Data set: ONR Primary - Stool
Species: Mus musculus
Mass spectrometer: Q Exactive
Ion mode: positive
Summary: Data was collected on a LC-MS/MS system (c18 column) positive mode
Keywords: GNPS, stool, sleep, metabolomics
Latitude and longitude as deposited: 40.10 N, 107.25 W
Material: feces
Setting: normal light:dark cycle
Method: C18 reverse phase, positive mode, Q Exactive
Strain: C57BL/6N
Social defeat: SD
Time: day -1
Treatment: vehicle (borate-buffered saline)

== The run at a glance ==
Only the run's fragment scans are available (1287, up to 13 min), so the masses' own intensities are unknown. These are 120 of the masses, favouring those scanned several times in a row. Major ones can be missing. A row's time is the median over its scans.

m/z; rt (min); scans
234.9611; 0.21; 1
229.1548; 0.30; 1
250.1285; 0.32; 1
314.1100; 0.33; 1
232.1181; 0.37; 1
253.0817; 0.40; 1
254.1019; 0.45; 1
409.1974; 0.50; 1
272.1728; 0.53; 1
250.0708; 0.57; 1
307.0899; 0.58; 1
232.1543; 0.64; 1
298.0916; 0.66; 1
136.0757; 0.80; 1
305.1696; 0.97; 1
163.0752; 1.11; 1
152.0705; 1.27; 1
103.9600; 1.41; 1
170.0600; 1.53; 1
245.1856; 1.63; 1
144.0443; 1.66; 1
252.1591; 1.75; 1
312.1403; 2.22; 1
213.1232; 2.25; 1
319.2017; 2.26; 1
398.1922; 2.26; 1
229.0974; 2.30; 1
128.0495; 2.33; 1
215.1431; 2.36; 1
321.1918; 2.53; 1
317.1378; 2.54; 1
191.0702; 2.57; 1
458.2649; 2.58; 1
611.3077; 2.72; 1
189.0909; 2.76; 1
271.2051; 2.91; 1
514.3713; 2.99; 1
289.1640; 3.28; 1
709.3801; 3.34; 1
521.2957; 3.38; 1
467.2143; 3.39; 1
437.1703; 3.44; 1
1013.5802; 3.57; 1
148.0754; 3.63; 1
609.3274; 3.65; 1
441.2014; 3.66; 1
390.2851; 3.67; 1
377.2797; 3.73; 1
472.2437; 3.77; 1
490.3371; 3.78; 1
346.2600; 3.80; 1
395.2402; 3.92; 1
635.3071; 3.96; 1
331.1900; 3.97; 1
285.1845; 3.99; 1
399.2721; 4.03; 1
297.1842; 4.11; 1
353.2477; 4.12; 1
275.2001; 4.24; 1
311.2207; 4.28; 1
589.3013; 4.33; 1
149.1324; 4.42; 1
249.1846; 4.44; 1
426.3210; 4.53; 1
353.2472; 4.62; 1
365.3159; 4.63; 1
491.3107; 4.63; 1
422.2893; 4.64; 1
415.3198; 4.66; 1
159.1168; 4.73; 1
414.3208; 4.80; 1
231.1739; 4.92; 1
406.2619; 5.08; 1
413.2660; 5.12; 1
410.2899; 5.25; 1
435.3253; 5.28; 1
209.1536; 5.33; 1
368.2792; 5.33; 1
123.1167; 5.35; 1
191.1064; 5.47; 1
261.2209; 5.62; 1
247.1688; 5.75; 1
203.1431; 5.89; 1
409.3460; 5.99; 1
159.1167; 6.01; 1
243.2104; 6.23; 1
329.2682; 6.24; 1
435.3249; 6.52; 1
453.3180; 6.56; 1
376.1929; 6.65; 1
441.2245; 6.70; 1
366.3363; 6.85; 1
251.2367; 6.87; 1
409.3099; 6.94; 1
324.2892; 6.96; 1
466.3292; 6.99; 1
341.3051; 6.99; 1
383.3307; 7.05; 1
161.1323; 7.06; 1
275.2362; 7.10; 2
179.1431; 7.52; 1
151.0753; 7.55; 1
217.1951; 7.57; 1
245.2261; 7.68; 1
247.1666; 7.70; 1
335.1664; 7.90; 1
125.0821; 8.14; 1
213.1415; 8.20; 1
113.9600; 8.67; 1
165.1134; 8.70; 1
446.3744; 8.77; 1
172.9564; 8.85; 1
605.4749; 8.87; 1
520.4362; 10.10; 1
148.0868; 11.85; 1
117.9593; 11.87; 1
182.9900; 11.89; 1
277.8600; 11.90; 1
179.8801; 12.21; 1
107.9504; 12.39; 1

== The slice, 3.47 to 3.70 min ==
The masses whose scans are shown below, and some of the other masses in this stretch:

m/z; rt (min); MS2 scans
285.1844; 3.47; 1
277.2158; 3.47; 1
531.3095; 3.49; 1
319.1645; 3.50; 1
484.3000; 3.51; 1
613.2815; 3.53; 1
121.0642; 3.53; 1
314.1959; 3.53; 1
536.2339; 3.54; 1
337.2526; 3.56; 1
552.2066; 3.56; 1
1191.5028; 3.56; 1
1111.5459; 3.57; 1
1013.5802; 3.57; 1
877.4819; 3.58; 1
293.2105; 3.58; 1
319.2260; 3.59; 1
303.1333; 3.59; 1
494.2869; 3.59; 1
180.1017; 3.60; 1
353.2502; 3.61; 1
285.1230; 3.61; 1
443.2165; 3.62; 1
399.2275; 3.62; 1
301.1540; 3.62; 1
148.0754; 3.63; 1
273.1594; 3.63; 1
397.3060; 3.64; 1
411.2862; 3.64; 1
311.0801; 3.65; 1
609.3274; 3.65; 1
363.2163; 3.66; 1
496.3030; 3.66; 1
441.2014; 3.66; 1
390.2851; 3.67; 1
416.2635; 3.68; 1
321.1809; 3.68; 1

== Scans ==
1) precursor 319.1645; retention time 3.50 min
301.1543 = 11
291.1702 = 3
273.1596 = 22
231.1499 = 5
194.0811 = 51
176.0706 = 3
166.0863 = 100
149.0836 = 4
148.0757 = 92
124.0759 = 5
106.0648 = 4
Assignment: C17H23N2O4+; most likely C17H22N2O4 as [M+H]+. No structure assigned. Estimated probability 0.86.
Annotated peaks: m/z 124.0759 C7H10NO+; m/z 148.0757 C9H10NO+; m/z 166.0863 C9H12NO2+; m/z 194.0811 C10H12NO3+; m/z 231.1499 C14H19N2O+ (loss of C3H4O3); m/z 273.1596 C16H21N2O2+ (loss of CH2O2); m/z 301.1543 C17H21N2O3+ (loss of H2O)

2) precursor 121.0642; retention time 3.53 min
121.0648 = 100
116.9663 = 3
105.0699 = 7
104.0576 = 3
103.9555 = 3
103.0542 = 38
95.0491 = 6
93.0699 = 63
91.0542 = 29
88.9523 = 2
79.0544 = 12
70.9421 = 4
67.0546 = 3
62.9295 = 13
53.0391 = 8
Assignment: The ion is C8H9O+. Estimated probability 1.00. Likely class: Benzene and substituted derivatives.
Annotated peaks: m/z 53.0391 C4H5+ (loss of C4H4O); m/z 67.0546 C5H7+ (loss of C3H2O); m/z 79.0544 C6H7+ (loss of C2H2O); m/z 91.0542 C7H7+ (loss of CH2O); m/z 93.0699 C7H9+ (loss of CO); m/z 95.0491 C6H7O+ (loss of C2H2); m/z 103.0542 C8H7+ (loss of H2O); m/z 121.0648 C8H9O+ (precursor)

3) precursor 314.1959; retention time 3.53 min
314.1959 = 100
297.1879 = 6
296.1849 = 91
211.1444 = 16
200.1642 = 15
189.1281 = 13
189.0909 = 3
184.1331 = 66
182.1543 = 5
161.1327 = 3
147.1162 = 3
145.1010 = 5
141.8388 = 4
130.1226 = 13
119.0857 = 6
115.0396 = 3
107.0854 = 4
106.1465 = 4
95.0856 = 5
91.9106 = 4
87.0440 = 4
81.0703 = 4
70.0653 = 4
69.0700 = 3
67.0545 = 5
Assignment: Best ion formula, uncertain: C16H28NO5+. This spectrum alone may not be enough to confirm it. Estimated probability 0.63.
Annotated peaks: m/z 67.0545 C5H7+; m/z 81.0703 C6H9+; m/z 87.0440 C4H7O2+; m/z 95.0856 C7H11+; m/z 107.0854 C8H11+; m/z 119.0857 C9H11+; m/z 130.1226 C7H16NO+; m/z 145.1010 C11H13+; m/z 182.1543 C11H20NO+; m/z 184.1331 C10H18NO2+; m/z 189.1281 C13H17O+; m/z 200.1642 C11H22NO2+; m/z 296.1849 C16H26NO4+ (loss of H2O); m/z 314.1959 C16H28NO5+ (precursor)

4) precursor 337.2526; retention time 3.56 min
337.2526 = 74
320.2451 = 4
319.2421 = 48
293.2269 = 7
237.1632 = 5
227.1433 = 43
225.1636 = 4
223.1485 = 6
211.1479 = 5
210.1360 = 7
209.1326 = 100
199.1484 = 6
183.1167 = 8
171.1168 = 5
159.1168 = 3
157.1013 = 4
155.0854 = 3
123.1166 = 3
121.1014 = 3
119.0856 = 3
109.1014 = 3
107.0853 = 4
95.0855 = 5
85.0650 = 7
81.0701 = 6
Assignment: Best ion formula, uncertain: C24H33O+. Estimated probability 0.84.
Annotated peaks: m/z 81.0701 C6H9+; m/z 85.0650 C5H9O+; m/z 95.0855 C7H11+; m/z 157.1013 C12H13+; m/z 171.1168 C13H15+; m/z 183.1167 C14H15+; m/z 199.1484 C15H19+; m/z 209.1326 C16H17+; m/z 211.1479 C16H19+; m/z 223.1485 C17H19+; m/z 227.1433 C16H19O+; m/z 237.1632 C18H21+; m/z 293.2269 C22H29+ (loss of C2H4O); m/z 319.2421 C24H31+ (loss of H2O); m/z 337.2526 C24H33O+ (precursor)

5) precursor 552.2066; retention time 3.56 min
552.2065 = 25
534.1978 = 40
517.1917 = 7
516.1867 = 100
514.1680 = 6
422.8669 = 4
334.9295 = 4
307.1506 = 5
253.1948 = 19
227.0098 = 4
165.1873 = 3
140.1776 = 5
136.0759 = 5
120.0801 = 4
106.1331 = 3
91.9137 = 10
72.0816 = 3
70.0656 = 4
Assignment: Neutral losses: H2O to 534.1978, 2 H2O to 516.1867.

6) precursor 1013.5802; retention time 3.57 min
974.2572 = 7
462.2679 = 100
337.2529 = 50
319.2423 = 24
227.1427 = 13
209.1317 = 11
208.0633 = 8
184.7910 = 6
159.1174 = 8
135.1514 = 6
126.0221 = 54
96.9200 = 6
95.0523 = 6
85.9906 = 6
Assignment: The ion is C52H89N2O13S2+. Another ion of the same compound would help confirm this. Estimated probability 0.96.
Annotated peaks: m/z 126.0221 C2H8NO3S+; m/z 159.1174 C12H15+; m/z 208.0633 C7H14NO4S+; m/z 227.1427 C16H19O+; m/z 462.2679 C26H40NO4S+

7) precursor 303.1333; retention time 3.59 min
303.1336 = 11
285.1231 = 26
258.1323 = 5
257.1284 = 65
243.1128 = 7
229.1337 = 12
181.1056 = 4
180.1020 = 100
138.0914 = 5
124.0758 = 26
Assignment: C16H19N2O4+; most likely C16H18N2O4 as [M+H]+. No structure assigned. Estimated probability 0.93.
Possible structures for C16H18N2O4 [M+H]+ (probability): C=CC1=C(C)C(=CC2=C(C)C(CCC(=O)O)C(=O)N2)NC1=O (17%); not listed (83%)
Annotated peaks: m/z 124.0758 C7H10NO+; m/z 138.0914 C8H12NO+; m/z 180.1020 C10H14NO2+; m/z 229.1337 C14H17N2O+ (loss of C2H2O3); m/z 243.1128 C14H15N2O2+ (loss of C2H4O2); m/z 257.1284 C15H17N2O2+ (loss of CH2O2); m/z 285.1231 C16H17N2O3+ (loss of H2O); m/z 303.1336 C16H19N2O4+ (precursor)

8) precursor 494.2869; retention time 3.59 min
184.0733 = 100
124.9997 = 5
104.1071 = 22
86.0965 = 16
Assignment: The ion is C23H45NO8P+. Estimated probability 0.99. Likely class: Glycerophospholipids.
Annotated peaks: m/z 86.0965 C5H12N+; m/z 104.1071 C5H14NO+; m/z 124.9997 C2H6O4P+; m/z 184.0733 C5H15NO4P+

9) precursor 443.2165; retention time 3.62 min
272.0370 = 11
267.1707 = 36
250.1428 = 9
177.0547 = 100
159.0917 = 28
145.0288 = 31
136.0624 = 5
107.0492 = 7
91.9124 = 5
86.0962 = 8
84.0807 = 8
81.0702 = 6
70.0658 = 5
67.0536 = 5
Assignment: The ion is C24H31N2O6+. Estimated probability 0.95. Likely class: Cinnamic acids and derivatives.
Annotated peaks: m/z 67.0536 C5H7+; m/z 70.0658 C4H8N+; m/z 81.0702 C6H9+; m/z 84.0807 C5H10N+; m/z 86.0962 C5H12N+; m/z 107.0492 C7H7O+; m/z 145.0288 C9H5O2+; m/z 159.0917 C10H11N2+; m/z 177.0547 C10H9O3+; m/z 250.1428 C14H20NO3+; m/z 267.1707 C14H23N2O3+

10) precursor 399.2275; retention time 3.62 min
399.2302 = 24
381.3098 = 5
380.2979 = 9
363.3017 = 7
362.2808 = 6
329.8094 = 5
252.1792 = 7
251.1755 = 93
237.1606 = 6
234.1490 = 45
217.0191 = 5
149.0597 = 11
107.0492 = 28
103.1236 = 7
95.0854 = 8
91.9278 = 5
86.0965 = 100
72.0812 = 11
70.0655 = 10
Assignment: C23H31N2O4+; most likely C23H30N2O4 as [M+H]+. No structure assigned. Estimated probability 0.96. Likely class: Phenols.
Annotated peaks: m/z 70.0655 C4H8N+; m/z 72.0812 C4H10N+; m/z 86.0965 C5H12N+; m/z 95.0854 C7H11+; m/z 103.1236 C5H15N2+; m/z 107.0492 C7H7O+; m/z 149.0597 C9H9O2+; m/z 234.1490 C14H20NO2+; m/z 237.1606 C13H21N2O2+; m/z 251.1755 C14H23N2O2+; m/z 399.2302 C23H31N2O4+ (precursor)

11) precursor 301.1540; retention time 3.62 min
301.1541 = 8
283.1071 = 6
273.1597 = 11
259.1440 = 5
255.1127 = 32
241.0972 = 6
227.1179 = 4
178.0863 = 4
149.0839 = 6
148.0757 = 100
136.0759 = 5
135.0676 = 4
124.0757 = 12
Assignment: The ion is C17H21N2O3+. Estimated probability 1.00.
Annotated peaks: m/z 124.0757 C7H10NO+; m/z 136.0759 C8H10NO+; m/z 148.0757 C9H10NO+; m/z 227.1179 C14H15N2O+ (loss of C3H6O2); m/z 241.0972 C14H13N2O2+ (loss of C3H8O); m/z 255.1127 C15H15N2O2+ (loss of C2H6O); m/z 259.1440 C15H19N2O2+ (loss of C2H2O); m/z 273.1597 C16H21N2O2+ (loss of CO); m/z 301.1541 C17H21N2O3+ (precursor)

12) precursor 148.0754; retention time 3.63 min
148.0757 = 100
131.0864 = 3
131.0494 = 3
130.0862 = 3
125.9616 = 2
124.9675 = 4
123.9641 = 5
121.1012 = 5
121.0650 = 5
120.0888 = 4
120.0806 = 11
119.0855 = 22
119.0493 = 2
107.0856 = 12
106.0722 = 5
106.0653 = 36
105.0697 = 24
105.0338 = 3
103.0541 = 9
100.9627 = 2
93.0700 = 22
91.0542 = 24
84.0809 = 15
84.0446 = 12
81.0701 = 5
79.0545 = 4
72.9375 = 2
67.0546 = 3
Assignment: The ion is C9H10NO+. Estimated probability 0.99.
Annotated peaks: m/z 67.0546 C5H7+ (loss of C4H3NO); m/z 79.0545 C6H7+ (loss of C3H3NO); m/z 81.0701 C6H9+ (loss of C3HNO); m/z 84.0446 C4H6NO+ (loss of C5H4); m/z 91.0542 C7H7+ (loss of C2H3NO); m/z 93.0700 C7H9+ (loss of C2HNO); m/z 103.0541 C8H7+ (loss of CH3NO); m/z 105.0338 C7H5O+ (loss of C2H5N); m/z 105.0697 C8H9+ (loss of HNCO); m/z 106.0653 C7H8N+ (loss of C2H2O); m/z 119.0493 C8H7O+ (loss of CH3N); m/z 120.0806 C8H10N+ (loss of CO); m/z 121.0650 C8H9O+ (loss of HCN); m/z 131.0494 C9H7O+ (loss of NH3); m/z 148.0757 C9H10NO+ (precursor)

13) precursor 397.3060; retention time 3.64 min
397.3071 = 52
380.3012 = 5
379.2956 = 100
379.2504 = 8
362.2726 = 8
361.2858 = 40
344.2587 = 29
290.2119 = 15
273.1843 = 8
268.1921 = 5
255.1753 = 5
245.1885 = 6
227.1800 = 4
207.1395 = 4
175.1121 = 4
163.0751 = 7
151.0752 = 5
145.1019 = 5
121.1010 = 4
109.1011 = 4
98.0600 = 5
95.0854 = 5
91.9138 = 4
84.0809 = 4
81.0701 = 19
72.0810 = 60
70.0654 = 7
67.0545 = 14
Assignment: The ion is C22H41N2O4+. Estimated probability 1.00. Likely class: Fatty Acyls. Possibly formed in the source.
Annotated peaks: m/z 67.0545 C5H7+; m/z 70.0654 C4H8N+; m/z 72.0810 C4H10N+; m/z 81.0701 C6H9+; m/z 95.0854 C7H11+; m/z 98.0600 C5H8NO+; m/z 109.1011 C8H13+; m/z 145.1019 C11H13+; m/z 151.0752 C9H11O2+; m/z 163.0751 C10H11O2+; m/z 175.1121 C12H15O+; m/z 344.2587 C22H34NO2+ (loss of 2 H2O + NH3); m/z 361.2858 C22H37N2O2+ (loss of 2 H2O); m/z 379.2956 C22H39N2O3+ (loss of H2O); m/z 397.3071 C22H41N2O4+ (precursor)

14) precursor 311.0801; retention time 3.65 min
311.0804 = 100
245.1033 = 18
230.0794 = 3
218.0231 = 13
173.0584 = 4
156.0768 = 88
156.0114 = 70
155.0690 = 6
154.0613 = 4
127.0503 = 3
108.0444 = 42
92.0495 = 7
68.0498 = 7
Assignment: Level 2: Sulfadimethoxine | C12H14N4O4S | [M+H]+ | COc1cc(NS(=O)(=O)c2ccc(N)cc2)nc(OC)n1. Compound class: Benzenoids / Benzene and substituted derivatives.
Annotated peaks: m/z 92.0495 C6H6N+ from *c1ccc(N)cc1; m/z 108.0444 C6H6NO+; m/z 127.0503 C5H7N2O2+; m/z 154.0613 C6H8N3O2+ from *Nc1cc(OC)nc(OC)n1; m/z 156.0114 C6H6NO2S+ from *S(=O)(=O)c1ccc(N)cc1; m/z 156.0768 C6H10N3O2+ from *Nc1cc(OC)nc(OC)n1; m/z 218.0231 C6H8N3O4S+ from *S(=O)(=O)Nc1cc(OC)nc(OC)n1; m/z 245.1033 C12H13N4O2+ (loss of H2O2S); m/z 311.0804 C12H15N4O4S+ (precursor)

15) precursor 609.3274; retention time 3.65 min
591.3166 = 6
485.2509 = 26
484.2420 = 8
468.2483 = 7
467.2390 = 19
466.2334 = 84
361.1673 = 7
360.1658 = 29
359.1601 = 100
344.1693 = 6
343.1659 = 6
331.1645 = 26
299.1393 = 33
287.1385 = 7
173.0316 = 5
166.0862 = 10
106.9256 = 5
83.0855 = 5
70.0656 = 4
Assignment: C33H45N4O7+; most likely C33H44N4O7 as [M+H]+. No structure assigned. Estimated probability 0.96. Likely class: Tetrapyrroles and derivatives.
Annotated peaks: m/z 83.0855 C6H11+; m/z 166.0862 C9H12NO2+; m/z 287.1385 C16H19N2O3+; m/z 299.1393 C17H19N2O3+; m/z 331.1645 C18H23N2O4+; m/z 343.1659 C19H23N2O4+; m/z 359.1601 C19H23N2O5+; m/z 466.2334 C26H32N3O5+; m/z 468.2483 C26H34N3O5+; m/z 485.2509 C26H35N3O6+•; m/z 591.3166 C33H43N4O6+ (loss of H2O)

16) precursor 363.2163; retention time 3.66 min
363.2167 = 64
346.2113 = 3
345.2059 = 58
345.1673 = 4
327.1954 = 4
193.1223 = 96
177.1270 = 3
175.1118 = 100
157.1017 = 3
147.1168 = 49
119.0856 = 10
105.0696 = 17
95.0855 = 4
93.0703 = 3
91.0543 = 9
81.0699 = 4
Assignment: The ion is C21H31O5+. Estimated probability 1.00.
Annotated peaks: m/z 91.0543 C7H7+; m/z 105.0696 C8H9+; m/z 119.0856 C9H11+; m/z 147.1168 C11H15+; m/z 175.1118 C12H15O+; m/z 193.1223 C12H17O2+; m/z 327.1954 C21H27O3+ (loss of 2 H2O); m/z 345.2059 C21H29O4+ (loss of H2O); m/z 363.2167 C21H31O5+ (precursor)

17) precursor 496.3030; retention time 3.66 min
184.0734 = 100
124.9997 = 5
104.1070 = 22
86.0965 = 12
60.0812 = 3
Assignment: Lipid PC 15:0 (C23H46NO8P, [M+H]+); chains and positions are not fixed. Estimated probability 0.95.
Annotated peaks: m/z 86.0965 C5H12N+; m/z 104.1070 C5H14NO+; m/z 124.9997 C2H6O4P+; m/z 184.0734 C5H15NO4P+

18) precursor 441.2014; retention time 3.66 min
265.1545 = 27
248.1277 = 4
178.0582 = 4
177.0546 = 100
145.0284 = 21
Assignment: C24H28N2O6, seen as [M+H]+. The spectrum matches Diferuloyl putrescine, COc1cc(C=CC(=O)NCCCCNC(=O)C=Cc2ccc(O)c(OC)c2)ccc1O (MSI level 2). Belongs to Phenols.
Annotated peaks: m/z 145.0284 C9H5O2+; m/z 177.0546 C10H9O3+ feruloyl acylium; m/z 248.1277 C14H18NO3+ from *CCCCNC(=O)C=Cc1ccc(O)c(OC)c1; m/z 265.1545 C14H21N2O3+ from *NCCCCNC(=O)C=Cc1ccc(O)c(OC)c1

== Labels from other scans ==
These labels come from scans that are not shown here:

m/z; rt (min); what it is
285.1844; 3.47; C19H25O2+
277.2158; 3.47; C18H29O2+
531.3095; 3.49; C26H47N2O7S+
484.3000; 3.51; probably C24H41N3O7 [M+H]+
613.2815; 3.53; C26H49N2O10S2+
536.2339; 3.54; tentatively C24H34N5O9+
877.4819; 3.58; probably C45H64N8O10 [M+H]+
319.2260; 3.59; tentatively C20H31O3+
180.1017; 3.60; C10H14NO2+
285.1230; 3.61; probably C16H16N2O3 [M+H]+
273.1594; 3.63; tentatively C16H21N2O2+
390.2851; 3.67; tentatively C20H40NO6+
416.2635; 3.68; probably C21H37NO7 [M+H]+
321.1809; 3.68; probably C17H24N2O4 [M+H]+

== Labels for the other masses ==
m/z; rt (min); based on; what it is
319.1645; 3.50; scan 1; probably C17H22N2O4 [M+H]+
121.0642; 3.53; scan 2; C8H9O+
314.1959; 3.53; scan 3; tentatively C16H28NO5+
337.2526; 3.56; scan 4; tentatively C24H33O+
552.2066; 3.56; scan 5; unknown
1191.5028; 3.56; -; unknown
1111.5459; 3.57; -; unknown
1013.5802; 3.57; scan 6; probably C52H89N2O13S2+
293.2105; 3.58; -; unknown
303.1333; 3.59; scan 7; probably C16H18N2O4 [M+H]+
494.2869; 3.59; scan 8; C23H45NO8P+
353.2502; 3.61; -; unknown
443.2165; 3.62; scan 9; C24H31N2O6+
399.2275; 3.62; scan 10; probably C23H30N2O4 [M+H]+
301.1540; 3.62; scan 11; C17H21N2O3+
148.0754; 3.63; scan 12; C9H10NO+
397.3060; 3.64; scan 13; C22H41N2O4+
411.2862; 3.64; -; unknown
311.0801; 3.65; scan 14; putatively Sulfadimethoxine, C12H14N4O4S [M+H]+, often an added standard
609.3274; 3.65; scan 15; probably C33H44N4O7 [M+H]+
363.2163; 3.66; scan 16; C21H31O5+
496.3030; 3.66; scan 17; PC 15:0, C23H46NO8P [M+H]+
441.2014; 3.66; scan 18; putatively Diferuloyl putrescine, C24H28N2O6 [M+H]+